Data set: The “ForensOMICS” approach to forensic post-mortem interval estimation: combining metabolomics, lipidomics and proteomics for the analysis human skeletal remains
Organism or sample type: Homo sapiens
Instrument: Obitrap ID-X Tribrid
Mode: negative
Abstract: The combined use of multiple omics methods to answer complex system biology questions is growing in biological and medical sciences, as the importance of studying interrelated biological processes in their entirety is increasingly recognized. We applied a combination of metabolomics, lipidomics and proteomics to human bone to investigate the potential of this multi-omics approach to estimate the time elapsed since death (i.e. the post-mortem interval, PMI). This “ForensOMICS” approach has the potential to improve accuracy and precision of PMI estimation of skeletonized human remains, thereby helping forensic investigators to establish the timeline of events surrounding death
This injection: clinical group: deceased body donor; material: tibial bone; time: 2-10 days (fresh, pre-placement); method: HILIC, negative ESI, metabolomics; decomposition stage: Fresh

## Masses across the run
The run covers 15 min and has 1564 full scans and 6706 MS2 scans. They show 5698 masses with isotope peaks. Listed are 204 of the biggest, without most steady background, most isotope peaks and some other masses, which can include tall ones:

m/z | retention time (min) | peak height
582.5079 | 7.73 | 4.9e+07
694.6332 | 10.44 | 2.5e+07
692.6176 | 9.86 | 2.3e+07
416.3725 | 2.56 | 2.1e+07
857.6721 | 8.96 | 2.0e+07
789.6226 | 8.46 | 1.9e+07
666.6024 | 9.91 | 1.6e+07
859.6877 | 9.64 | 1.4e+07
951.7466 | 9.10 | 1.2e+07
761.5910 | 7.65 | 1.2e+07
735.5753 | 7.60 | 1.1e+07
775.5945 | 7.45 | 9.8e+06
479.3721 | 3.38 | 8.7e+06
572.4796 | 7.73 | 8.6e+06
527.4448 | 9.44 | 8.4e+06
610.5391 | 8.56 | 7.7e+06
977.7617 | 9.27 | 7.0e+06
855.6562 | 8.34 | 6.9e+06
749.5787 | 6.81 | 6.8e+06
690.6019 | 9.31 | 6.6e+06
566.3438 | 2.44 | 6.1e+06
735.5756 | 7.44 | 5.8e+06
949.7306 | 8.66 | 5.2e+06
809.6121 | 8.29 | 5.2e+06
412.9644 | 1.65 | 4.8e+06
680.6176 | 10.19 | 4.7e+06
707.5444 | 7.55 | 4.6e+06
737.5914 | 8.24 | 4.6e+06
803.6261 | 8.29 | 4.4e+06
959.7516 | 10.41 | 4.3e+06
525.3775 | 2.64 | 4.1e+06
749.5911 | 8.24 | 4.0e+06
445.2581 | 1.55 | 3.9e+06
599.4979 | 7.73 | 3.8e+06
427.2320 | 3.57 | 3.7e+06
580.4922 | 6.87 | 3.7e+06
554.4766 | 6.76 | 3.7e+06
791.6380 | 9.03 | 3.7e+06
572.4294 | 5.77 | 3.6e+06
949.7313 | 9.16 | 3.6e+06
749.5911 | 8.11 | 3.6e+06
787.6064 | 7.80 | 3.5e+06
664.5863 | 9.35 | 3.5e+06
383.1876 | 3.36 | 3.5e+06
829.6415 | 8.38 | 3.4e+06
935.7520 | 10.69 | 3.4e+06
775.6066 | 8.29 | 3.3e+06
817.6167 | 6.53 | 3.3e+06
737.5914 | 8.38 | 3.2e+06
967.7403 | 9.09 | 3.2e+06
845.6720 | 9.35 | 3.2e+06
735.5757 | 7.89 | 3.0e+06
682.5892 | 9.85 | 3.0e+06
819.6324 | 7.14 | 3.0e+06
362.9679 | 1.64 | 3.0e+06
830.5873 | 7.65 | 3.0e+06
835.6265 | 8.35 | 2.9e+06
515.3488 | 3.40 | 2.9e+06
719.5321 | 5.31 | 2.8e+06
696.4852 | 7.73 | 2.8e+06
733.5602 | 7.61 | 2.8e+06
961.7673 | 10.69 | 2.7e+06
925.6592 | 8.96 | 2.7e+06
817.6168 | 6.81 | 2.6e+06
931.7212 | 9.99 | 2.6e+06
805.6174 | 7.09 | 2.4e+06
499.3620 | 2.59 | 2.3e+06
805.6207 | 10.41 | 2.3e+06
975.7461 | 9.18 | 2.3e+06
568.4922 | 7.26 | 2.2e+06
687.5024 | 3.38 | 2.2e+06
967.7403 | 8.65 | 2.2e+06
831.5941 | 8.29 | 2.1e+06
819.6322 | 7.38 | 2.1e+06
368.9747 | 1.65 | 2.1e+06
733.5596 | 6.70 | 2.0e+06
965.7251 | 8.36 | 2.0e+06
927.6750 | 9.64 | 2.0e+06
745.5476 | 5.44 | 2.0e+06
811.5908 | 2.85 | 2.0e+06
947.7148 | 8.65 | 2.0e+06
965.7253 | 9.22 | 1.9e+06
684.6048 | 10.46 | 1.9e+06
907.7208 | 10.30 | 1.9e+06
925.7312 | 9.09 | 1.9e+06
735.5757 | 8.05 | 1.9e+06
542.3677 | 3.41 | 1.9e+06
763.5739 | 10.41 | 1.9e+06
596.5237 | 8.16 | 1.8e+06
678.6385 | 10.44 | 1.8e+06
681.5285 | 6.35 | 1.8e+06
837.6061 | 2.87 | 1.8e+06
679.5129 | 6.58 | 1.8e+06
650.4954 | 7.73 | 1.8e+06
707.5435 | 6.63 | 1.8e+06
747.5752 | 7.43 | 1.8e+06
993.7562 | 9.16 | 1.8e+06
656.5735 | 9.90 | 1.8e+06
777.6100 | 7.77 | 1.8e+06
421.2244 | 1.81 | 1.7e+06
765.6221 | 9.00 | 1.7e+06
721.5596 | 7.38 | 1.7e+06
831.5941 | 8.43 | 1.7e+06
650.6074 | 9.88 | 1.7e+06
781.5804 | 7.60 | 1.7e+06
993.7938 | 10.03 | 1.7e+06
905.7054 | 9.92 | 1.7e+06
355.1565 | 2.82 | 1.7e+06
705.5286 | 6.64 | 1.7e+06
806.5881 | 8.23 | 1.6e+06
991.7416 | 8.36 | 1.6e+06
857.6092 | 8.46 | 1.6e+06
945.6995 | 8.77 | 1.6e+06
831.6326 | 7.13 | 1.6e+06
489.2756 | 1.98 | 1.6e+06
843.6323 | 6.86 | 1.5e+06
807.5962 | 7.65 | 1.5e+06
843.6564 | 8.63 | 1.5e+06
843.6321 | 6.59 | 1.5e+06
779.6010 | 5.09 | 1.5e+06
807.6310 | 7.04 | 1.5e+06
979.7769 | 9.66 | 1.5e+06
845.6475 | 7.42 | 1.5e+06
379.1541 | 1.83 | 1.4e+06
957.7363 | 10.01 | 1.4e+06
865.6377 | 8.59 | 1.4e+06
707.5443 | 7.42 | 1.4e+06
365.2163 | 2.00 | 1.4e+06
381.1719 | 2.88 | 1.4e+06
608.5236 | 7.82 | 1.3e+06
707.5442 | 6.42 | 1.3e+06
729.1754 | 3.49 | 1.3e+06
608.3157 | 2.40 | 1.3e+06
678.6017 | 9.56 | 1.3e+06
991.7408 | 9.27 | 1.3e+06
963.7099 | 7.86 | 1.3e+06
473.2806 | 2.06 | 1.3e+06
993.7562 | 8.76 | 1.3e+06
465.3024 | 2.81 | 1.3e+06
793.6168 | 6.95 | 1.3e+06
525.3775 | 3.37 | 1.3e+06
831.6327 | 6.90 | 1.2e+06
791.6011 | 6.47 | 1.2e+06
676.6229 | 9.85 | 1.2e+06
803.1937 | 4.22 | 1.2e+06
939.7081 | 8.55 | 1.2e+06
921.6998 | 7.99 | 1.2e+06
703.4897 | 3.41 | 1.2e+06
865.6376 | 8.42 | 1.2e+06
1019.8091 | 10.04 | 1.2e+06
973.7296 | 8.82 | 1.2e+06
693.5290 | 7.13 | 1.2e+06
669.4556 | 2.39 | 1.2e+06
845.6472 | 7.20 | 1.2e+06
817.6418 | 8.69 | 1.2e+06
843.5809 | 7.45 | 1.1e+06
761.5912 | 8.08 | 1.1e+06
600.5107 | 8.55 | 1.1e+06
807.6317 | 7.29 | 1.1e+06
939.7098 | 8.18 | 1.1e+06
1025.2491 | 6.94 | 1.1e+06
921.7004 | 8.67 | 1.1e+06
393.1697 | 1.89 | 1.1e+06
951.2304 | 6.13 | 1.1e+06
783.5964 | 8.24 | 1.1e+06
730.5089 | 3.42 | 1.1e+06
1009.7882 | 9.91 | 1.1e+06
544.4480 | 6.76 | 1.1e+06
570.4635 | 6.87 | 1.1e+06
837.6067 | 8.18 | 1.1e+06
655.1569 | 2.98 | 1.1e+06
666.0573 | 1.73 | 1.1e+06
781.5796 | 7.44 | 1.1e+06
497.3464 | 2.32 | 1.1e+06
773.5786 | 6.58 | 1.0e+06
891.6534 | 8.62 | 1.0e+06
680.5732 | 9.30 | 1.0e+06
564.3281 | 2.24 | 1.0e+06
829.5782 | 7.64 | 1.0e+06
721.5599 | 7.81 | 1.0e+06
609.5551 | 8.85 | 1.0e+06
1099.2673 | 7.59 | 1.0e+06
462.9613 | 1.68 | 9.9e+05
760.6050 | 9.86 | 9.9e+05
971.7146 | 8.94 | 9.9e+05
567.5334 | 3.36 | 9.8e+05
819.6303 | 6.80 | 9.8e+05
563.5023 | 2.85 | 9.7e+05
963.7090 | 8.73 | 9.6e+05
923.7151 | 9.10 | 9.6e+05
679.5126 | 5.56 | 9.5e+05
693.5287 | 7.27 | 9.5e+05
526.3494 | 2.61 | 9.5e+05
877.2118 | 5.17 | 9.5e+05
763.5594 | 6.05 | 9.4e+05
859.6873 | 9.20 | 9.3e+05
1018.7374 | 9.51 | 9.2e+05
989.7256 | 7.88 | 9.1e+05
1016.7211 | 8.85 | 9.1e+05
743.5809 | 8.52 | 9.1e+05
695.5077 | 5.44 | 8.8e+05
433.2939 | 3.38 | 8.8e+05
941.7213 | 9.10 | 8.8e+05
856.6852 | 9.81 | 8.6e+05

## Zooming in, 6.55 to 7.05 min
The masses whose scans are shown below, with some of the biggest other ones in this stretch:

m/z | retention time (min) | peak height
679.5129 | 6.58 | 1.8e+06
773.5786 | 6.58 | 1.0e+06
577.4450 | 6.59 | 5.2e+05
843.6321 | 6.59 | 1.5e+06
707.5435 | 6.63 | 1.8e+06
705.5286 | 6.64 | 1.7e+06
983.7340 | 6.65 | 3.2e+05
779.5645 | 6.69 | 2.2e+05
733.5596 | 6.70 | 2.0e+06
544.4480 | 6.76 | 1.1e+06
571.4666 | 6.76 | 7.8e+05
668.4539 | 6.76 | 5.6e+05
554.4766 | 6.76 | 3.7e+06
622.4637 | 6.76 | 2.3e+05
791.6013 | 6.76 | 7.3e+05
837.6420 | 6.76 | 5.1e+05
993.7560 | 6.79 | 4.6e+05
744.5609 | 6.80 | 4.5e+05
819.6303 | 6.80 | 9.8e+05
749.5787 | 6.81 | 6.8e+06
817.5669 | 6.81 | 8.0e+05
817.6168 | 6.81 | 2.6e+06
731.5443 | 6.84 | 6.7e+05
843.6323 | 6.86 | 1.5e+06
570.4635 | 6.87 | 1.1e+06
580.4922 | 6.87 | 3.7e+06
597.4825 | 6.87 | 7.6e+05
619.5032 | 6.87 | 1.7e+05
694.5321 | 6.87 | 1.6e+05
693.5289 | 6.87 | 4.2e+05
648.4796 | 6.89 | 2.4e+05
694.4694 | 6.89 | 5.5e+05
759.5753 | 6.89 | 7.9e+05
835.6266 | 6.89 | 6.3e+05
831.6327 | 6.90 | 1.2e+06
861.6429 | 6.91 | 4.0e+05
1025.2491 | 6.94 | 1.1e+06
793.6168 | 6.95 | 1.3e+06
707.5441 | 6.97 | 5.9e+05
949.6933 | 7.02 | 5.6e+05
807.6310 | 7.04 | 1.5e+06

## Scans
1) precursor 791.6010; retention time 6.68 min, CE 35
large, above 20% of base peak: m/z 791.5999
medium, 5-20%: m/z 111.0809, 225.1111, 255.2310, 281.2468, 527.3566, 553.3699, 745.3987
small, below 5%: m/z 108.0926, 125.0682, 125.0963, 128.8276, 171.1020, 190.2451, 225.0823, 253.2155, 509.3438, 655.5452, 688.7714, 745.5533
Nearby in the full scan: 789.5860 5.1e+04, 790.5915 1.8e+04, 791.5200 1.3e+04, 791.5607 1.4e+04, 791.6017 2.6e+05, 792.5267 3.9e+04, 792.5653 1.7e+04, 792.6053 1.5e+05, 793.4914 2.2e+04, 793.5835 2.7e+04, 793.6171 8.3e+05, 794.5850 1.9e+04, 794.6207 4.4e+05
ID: Ion formula probably C47H83O9-. This ion alone may not settle the call. Confidence 0.50.
Assigned peaks:
  m/z 111.0809 C7H11O-
  m/z 125.0963 C8H13O-
  m/z 171.1020 C9H15O3-
  m/z 225.1111 C12H17O4-
  m/z 253.2155 C16H29O2-
  m/z 255.2310 C16H31O2-
  m/z 281.2468 C18H33O2-
  m/z 509.3438 C29H49O7-
  m/z 527.3566 C29H51O8-
  m/z 553.3699 C31H53O8-
  m/z 745.5533 C45H77O8- (loss of C2H6O)
  m/z 791.5999 C47H83O9- (precursor)

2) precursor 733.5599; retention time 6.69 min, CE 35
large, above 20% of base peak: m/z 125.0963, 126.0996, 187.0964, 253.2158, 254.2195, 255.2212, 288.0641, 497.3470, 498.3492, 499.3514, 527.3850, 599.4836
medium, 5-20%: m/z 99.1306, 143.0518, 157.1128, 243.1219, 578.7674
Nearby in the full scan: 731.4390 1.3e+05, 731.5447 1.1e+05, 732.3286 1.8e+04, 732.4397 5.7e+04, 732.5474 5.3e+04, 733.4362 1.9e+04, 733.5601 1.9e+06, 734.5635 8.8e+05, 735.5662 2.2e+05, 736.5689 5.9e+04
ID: Ion formula probably C44H77O8-.
Assigned peaks:
  m/z 125.0963 C8H13O-
  m/z 187.0964 C9H15O4-
  m/z 243.1219 C12H19O5-
  m/z 253.2158 C16H29O2-
  m/z 497.3470 C28H49O7-

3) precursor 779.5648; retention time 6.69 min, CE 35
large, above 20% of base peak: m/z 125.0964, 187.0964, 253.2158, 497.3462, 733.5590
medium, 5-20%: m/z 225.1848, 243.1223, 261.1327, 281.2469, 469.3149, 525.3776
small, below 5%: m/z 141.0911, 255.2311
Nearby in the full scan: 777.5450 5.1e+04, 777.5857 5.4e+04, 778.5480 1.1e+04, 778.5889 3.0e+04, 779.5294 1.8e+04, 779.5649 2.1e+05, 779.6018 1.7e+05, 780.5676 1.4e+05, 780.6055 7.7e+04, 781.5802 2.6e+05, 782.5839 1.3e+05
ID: Ion formula probably C45H79O10-. This ion alone may not settle the call. Confidence 0.71.
Assigned peaks:
  m/z 125.0964 C8H13O-
  m/z 187.0964 C9H15O4-
  m/z 225.1848 C14H25O2-
  m/z 243.1223 C12H19O5-
  m/z 253.2158 C16H29O2-
  m/z 255.2311 C16H31O2-
  m/z 261.1327 C12H21O6-
  m/z 281.2469 C18H33O2-
  m/z 469.3149 C26H45O7-
  m/z 497.3462 C28H49O7-
  m/z 525.3776 C30H53O7-
  m/z 733.5590 C44H77O8- (loss of CH2O2)

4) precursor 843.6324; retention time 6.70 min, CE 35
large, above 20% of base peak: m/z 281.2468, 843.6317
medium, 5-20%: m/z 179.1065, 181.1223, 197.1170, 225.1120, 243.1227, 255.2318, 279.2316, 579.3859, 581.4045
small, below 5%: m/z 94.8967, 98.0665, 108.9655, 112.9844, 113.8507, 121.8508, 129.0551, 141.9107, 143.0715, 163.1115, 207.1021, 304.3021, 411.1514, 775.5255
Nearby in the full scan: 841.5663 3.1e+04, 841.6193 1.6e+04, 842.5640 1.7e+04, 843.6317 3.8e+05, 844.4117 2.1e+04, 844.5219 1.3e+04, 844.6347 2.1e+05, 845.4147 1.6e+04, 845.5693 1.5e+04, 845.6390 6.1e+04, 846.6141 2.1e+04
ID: Ion formula probably C51H87O9-.
Assigned peaks:
  m/z 129.0551 C6H9O3-
  m/z 143.0715 C7H11O3-
  m/z 163.1115 C11H15O-
  m/z 179.1065 C11H15O2-
  m/z 181.1223 C11H17O2-
  m/z 197.1170 C11H17O3-
  m/z 207.1021 C12H15O3-
  m/z 225.1120 C12H17O4-
  m/z 243.1227 C12H19O5-
  m/z 255.2318 C16H31O2-
  m/z 279.2316 C18H31O2-
  m/z 281.2468 C18H33O2-
  m/z 579.3859 C33H55O8-
  m/z 581.4045 C33H57O8-
  m/z 843.6317 C51H87O9- (precursor)

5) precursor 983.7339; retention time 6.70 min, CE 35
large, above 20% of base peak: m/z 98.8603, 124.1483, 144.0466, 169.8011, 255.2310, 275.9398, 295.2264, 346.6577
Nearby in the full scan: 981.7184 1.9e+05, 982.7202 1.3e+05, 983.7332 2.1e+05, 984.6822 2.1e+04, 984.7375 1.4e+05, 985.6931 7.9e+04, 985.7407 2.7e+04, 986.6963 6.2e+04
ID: Ion formula probably C63H99O8-.

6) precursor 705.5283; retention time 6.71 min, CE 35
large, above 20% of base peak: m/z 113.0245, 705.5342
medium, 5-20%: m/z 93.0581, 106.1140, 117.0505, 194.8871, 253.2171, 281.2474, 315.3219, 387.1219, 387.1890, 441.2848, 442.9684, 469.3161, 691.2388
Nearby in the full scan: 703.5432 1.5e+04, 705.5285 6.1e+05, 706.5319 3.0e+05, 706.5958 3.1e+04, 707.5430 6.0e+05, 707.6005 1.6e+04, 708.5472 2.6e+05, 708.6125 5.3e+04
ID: Ion formula probably C42H73O8-. Confidence 0.64.
Assigned peaks:
  m/z 113.0245 C5H5O3-
  m/z 253.2171 C16H29O2-
  m/z 281.2474 C18H33O2-
  m/z 441.2848 C24H41O7-
  m/z 469.3161 C26H45O7-
  m/z 705.5342 C42H73O8- (precursor)

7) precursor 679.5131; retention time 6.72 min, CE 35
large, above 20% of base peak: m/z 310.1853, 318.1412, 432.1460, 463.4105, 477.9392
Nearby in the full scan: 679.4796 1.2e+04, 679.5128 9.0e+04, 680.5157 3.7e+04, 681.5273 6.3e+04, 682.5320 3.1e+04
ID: Ion formula probably C40H71O8-. A better scan would help confirm this. Much of the strong signal is not assigned to this ion.

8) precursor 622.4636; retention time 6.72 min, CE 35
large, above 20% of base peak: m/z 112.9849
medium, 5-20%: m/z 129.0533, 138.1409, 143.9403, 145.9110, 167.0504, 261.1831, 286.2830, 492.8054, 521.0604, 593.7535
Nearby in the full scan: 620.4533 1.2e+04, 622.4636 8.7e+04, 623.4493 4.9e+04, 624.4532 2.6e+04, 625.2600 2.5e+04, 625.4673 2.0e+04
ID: Ion formula probably C34H65NNaO7-. This ion alone may not settle the call. Confidence 0.89.
Assigned peaks:
  m/z 112.9849 C2H2NaO4-
  m/z 129.0533 C4H10NaO3-
  m/z 167.0504 C12H7O-

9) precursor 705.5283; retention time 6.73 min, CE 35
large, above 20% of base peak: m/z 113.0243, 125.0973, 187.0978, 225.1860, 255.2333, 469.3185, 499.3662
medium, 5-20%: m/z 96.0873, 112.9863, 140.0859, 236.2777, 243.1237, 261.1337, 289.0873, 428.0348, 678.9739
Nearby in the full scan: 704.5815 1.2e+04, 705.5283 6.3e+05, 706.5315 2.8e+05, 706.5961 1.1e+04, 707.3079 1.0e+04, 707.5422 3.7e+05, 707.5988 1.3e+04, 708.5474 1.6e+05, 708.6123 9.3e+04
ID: Ion formula probably C42H73O8-.
Assigned peaks:
  m/z 112.9863 C4HO4-
  m/z 113.0243 C5H5O3-
  m/z 125.0973 C8H13O-
  m/z 187.0978 C9H15O4-
  m/z 225.1860 C14H25O2-
  m/z 243.1237 C12H19O5-
  m/z 255.2333 C16H31O2-
  m/z 261.1337 C12H21O6-
  m/z 469.3185 C26H45O7-
  m/z 499.3662 C28H51O7-

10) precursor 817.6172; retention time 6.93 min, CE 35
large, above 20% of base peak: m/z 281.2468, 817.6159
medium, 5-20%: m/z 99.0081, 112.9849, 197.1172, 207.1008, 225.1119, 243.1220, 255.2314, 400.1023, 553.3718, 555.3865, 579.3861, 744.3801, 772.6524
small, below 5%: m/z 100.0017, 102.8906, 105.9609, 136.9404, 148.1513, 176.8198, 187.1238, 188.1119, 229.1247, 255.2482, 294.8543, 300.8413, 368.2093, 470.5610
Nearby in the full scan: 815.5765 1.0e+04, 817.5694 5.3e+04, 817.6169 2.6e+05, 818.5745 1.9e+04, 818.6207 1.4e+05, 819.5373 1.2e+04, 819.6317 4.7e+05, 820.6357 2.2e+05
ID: Ion formula probably C49H85O9-.
Assigned peaks:
  m/z 99.0081 C4H3O3-
  m/z 197.1172 C11H17O3-
  m/z 207.1008 C12H15O3-
  m/z 225.1119 C12H17O4-
  m/z 243.1220 C12H19O5-
  m/z 255.2314 C16H31O2-
  m/z 281.2468 C18H33O2-
  m/z 553.3718 C31H53O8-
  m/z 555.3865 C31H55O8-
  m/z 579.3861 C33H55O8-
  m/z 817.6159 C49H85O9- (precursor)

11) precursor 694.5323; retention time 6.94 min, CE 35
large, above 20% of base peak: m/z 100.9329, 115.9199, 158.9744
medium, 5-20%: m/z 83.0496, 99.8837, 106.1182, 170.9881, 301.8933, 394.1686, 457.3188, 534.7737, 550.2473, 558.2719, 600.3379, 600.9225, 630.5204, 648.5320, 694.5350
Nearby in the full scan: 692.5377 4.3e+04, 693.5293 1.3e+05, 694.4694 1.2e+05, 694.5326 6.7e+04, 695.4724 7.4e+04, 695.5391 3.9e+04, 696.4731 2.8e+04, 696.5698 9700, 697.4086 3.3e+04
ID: Reads as inorganic or metal-containing ion. Confidence 0.80. The spectrum may be mixed.

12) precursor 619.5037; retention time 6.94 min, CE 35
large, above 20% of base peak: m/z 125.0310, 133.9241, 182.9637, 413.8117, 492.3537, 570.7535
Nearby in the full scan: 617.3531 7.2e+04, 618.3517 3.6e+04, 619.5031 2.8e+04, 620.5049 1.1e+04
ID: Reads as inorganic or metal-containing ion. Confidence 0.65.

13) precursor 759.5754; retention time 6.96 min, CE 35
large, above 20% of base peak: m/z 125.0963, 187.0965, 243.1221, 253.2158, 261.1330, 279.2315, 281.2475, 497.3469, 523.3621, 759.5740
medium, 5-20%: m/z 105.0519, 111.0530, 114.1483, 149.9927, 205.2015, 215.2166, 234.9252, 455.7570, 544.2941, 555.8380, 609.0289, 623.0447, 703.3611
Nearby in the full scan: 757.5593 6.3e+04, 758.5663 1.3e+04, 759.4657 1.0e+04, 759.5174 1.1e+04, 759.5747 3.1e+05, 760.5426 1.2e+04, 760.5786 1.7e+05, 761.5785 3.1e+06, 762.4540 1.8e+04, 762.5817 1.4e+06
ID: Ion formula probably C46H79O8-.
Assigned peaks:
  m/z 125.0963 C8H13O-
  m/z 187.0965 C9H15O4-
  m/z 243.1221 C12H19O5-
  m/z 253.2158 C16H29O2-
  m/z 261.1330 C12H21O6-
  m/z 279.2315 C18H31O2-
  m/z 281.2475 C18H33O2-
  m/z 497.3469 C28H49O7-
  m/z 523.3621 C30H51O7-
  m/z 759.5740 C46H79O8- (precursor)

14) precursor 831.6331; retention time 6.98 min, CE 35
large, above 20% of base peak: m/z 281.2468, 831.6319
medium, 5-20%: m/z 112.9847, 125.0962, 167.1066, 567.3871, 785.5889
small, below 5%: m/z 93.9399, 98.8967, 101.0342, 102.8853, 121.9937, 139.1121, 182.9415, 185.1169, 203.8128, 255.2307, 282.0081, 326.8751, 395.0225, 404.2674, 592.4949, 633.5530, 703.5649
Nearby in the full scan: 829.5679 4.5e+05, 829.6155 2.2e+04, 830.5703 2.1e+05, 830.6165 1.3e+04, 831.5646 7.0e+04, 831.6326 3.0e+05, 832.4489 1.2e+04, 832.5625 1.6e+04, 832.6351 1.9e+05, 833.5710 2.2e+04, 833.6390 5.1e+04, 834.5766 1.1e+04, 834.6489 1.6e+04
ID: Ion formula probably C50H87O9-.
Assigned peaks:
  m/z 125.0962 C8H13O-
  m/z 139.1121 C9H15O-
  m/z 167.1066 C10H15O2-
  m/z 185.1169 C10H17O3-
  m/z 255.2307 C16H31O2-
  m/z 281.2468 C18H33O2-
  m/z 567.3871 C32H55O8-
  m/z 633.5530 C44H73O2- (loss of C6H14O7)
  m/z 785.5889 C48H81O8- (loss of C2H6O)
  m/z 831.6319 C50H87O9- (precursor)

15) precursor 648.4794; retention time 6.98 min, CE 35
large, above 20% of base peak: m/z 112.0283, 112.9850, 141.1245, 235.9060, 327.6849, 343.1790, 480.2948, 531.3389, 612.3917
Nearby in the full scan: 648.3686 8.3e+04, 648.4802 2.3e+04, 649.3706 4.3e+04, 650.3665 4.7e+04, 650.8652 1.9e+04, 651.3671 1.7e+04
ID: Ion formula probably C36H67NNaO7-. This ion alone may not settle the call. Much of the strong signal is not assigned to this ion. The spectrum may be mixed.

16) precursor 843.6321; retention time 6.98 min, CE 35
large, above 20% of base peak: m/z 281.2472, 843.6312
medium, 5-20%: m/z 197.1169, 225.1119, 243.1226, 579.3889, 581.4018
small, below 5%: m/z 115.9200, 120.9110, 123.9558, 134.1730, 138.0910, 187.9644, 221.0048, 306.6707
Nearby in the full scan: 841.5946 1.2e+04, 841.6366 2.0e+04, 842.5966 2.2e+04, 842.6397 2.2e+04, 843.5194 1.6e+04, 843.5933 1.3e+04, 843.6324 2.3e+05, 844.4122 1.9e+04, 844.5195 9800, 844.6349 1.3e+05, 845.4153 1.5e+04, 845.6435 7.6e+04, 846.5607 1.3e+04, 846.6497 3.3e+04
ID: Ion formula probably C51H87O9-.
Assigned peaks:
  m/z 197.1169 C11H17O3-
  m/z 225.1119 C12H17O4-
  m/z 243.1226 C12H19O5-
  m/z 281.2472 C18H33O2-
  m/z 579.3889 C33H55O8-
  m/z 581.4018 C33H57O8-
  m/z 843.6312 C51H87O9- (precursor)

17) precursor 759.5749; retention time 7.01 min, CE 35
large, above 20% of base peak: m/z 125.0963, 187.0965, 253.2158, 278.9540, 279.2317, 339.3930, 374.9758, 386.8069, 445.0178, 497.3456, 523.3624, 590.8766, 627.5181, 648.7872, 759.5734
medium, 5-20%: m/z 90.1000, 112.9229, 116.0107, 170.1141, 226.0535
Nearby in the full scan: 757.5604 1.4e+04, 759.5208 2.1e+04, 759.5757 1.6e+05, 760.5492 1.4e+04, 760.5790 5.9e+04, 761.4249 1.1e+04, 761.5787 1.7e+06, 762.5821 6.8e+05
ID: Ion formula probably C46H79O8-.
Assigned peaks:
  m/z 125.0963 C8H13O-
  m/z 187.0965 C9H15O4-
  m/z 253.2158 C16H29O2-
  m/z 279.2317 C18H31O2-
  m/z 497.3456 C28H49O7-
  m/z 523.3624 C30H51O7-
  m/z 627.5181 C37H71O7- (loss of C9H8O)
  m/z 759.5734 C46H79O8- (precursor)

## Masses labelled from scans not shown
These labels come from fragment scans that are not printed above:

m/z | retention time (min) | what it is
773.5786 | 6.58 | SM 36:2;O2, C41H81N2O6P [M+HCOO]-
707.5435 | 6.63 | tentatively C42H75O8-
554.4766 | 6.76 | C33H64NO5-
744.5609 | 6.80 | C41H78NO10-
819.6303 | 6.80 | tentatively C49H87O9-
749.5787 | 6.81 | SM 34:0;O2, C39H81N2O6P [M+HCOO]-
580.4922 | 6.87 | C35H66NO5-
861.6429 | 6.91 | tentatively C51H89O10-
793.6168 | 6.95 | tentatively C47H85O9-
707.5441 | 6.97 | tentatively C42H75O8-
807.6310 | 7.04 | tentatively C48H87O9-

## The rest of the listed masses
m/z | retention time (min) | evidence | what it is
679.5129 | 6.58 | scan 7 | tentatively C40H71O8- (the spectrum may be mixed)
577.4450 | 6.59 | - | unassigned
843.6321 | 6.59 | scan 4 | tentatively C51H87O9-
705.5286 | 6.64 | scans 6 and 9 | tentatively C42H73O8-
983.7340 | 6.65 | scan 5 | tentatively C63H99O8-
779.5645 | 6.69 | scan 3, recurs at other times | tentatively C45H79O10- (perhaps background, or a peak's tail)
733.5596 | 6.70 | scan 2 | tentatively C44H77O8-
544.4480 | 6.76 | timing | probably [M+Cl]- of the molecule that gives 554.4766 (C32H63NO3)
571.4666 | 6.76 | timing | probably [M+NO3]- of the molecule that gives 554.4766 (C32H63NO3)
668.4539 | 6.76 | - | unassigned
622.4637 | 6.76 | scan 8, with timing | probably [M+HCOO+HCOONa]- of the molecule that gives 554.4766 (C32H63NO3)
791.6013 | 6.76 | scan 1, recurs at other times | tentatively C47H83O9- (perhaps background, or a peak's tail)
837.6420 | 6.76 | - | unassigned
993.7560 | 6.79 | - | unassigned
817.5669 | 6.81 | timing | probably [M+HCOO+HCOONa]- of the molecule that gives 749.5787 (SM 34:0;O2)
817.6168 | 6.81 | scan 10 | tentatively C49H85O9-
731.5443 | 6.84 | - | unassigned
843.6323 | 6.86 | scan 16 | tentatively C51H87O9-
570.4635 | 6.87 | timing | probably [M+Cl]- of the molecule that gives 580.4922 (C34H65NO3)
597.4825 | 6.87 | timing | probably [M+NO3]- of the molecule that gives 580.4922 (C34H65NO3)
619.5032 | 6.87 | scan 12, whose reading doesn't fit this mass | unassigned
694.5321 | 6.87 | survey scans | probably an isotope peak of 693.5289
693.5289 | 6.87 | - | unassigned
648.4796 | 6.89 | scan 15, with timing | probably [M+HCOO+HCOONa]- of the molecule that gives 580.4922 (C34H65NO3)
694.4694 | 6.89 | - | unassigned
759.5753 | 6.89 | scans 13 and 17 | tentatively C46H79O8-
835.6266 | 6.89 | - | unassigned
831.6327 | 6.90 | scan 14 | tentatively C50H87O9-
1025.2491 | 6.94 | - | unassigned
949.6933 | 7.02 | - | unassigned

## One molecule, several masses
- At 6.76 min, 4 masses probably come from one molecule, C32H63NO3: 554.4766 [M+HCOO]-, 544.4480 [M+Cl]-, 571.4666 [M+NO3]- and 622.4637 [M+HCOO+HCOONa]-.
- At 6.81 min, 2 masses probably come from one molecule, SM 34:0;O2 (C39H81N2O6P): 749.5787 [M+HCOO]- and 817.5669 [M+HCOO+HCOONa]-.
- At 6.87 min, 4 masses probably come from one molecule, C34H65NO3: 580.4922 [M+HCOO]-, 570.4635 [M+Cl]-, 597.4825 [M+NO3]- and 648.4796 [M+HCOO+HCOONa]-.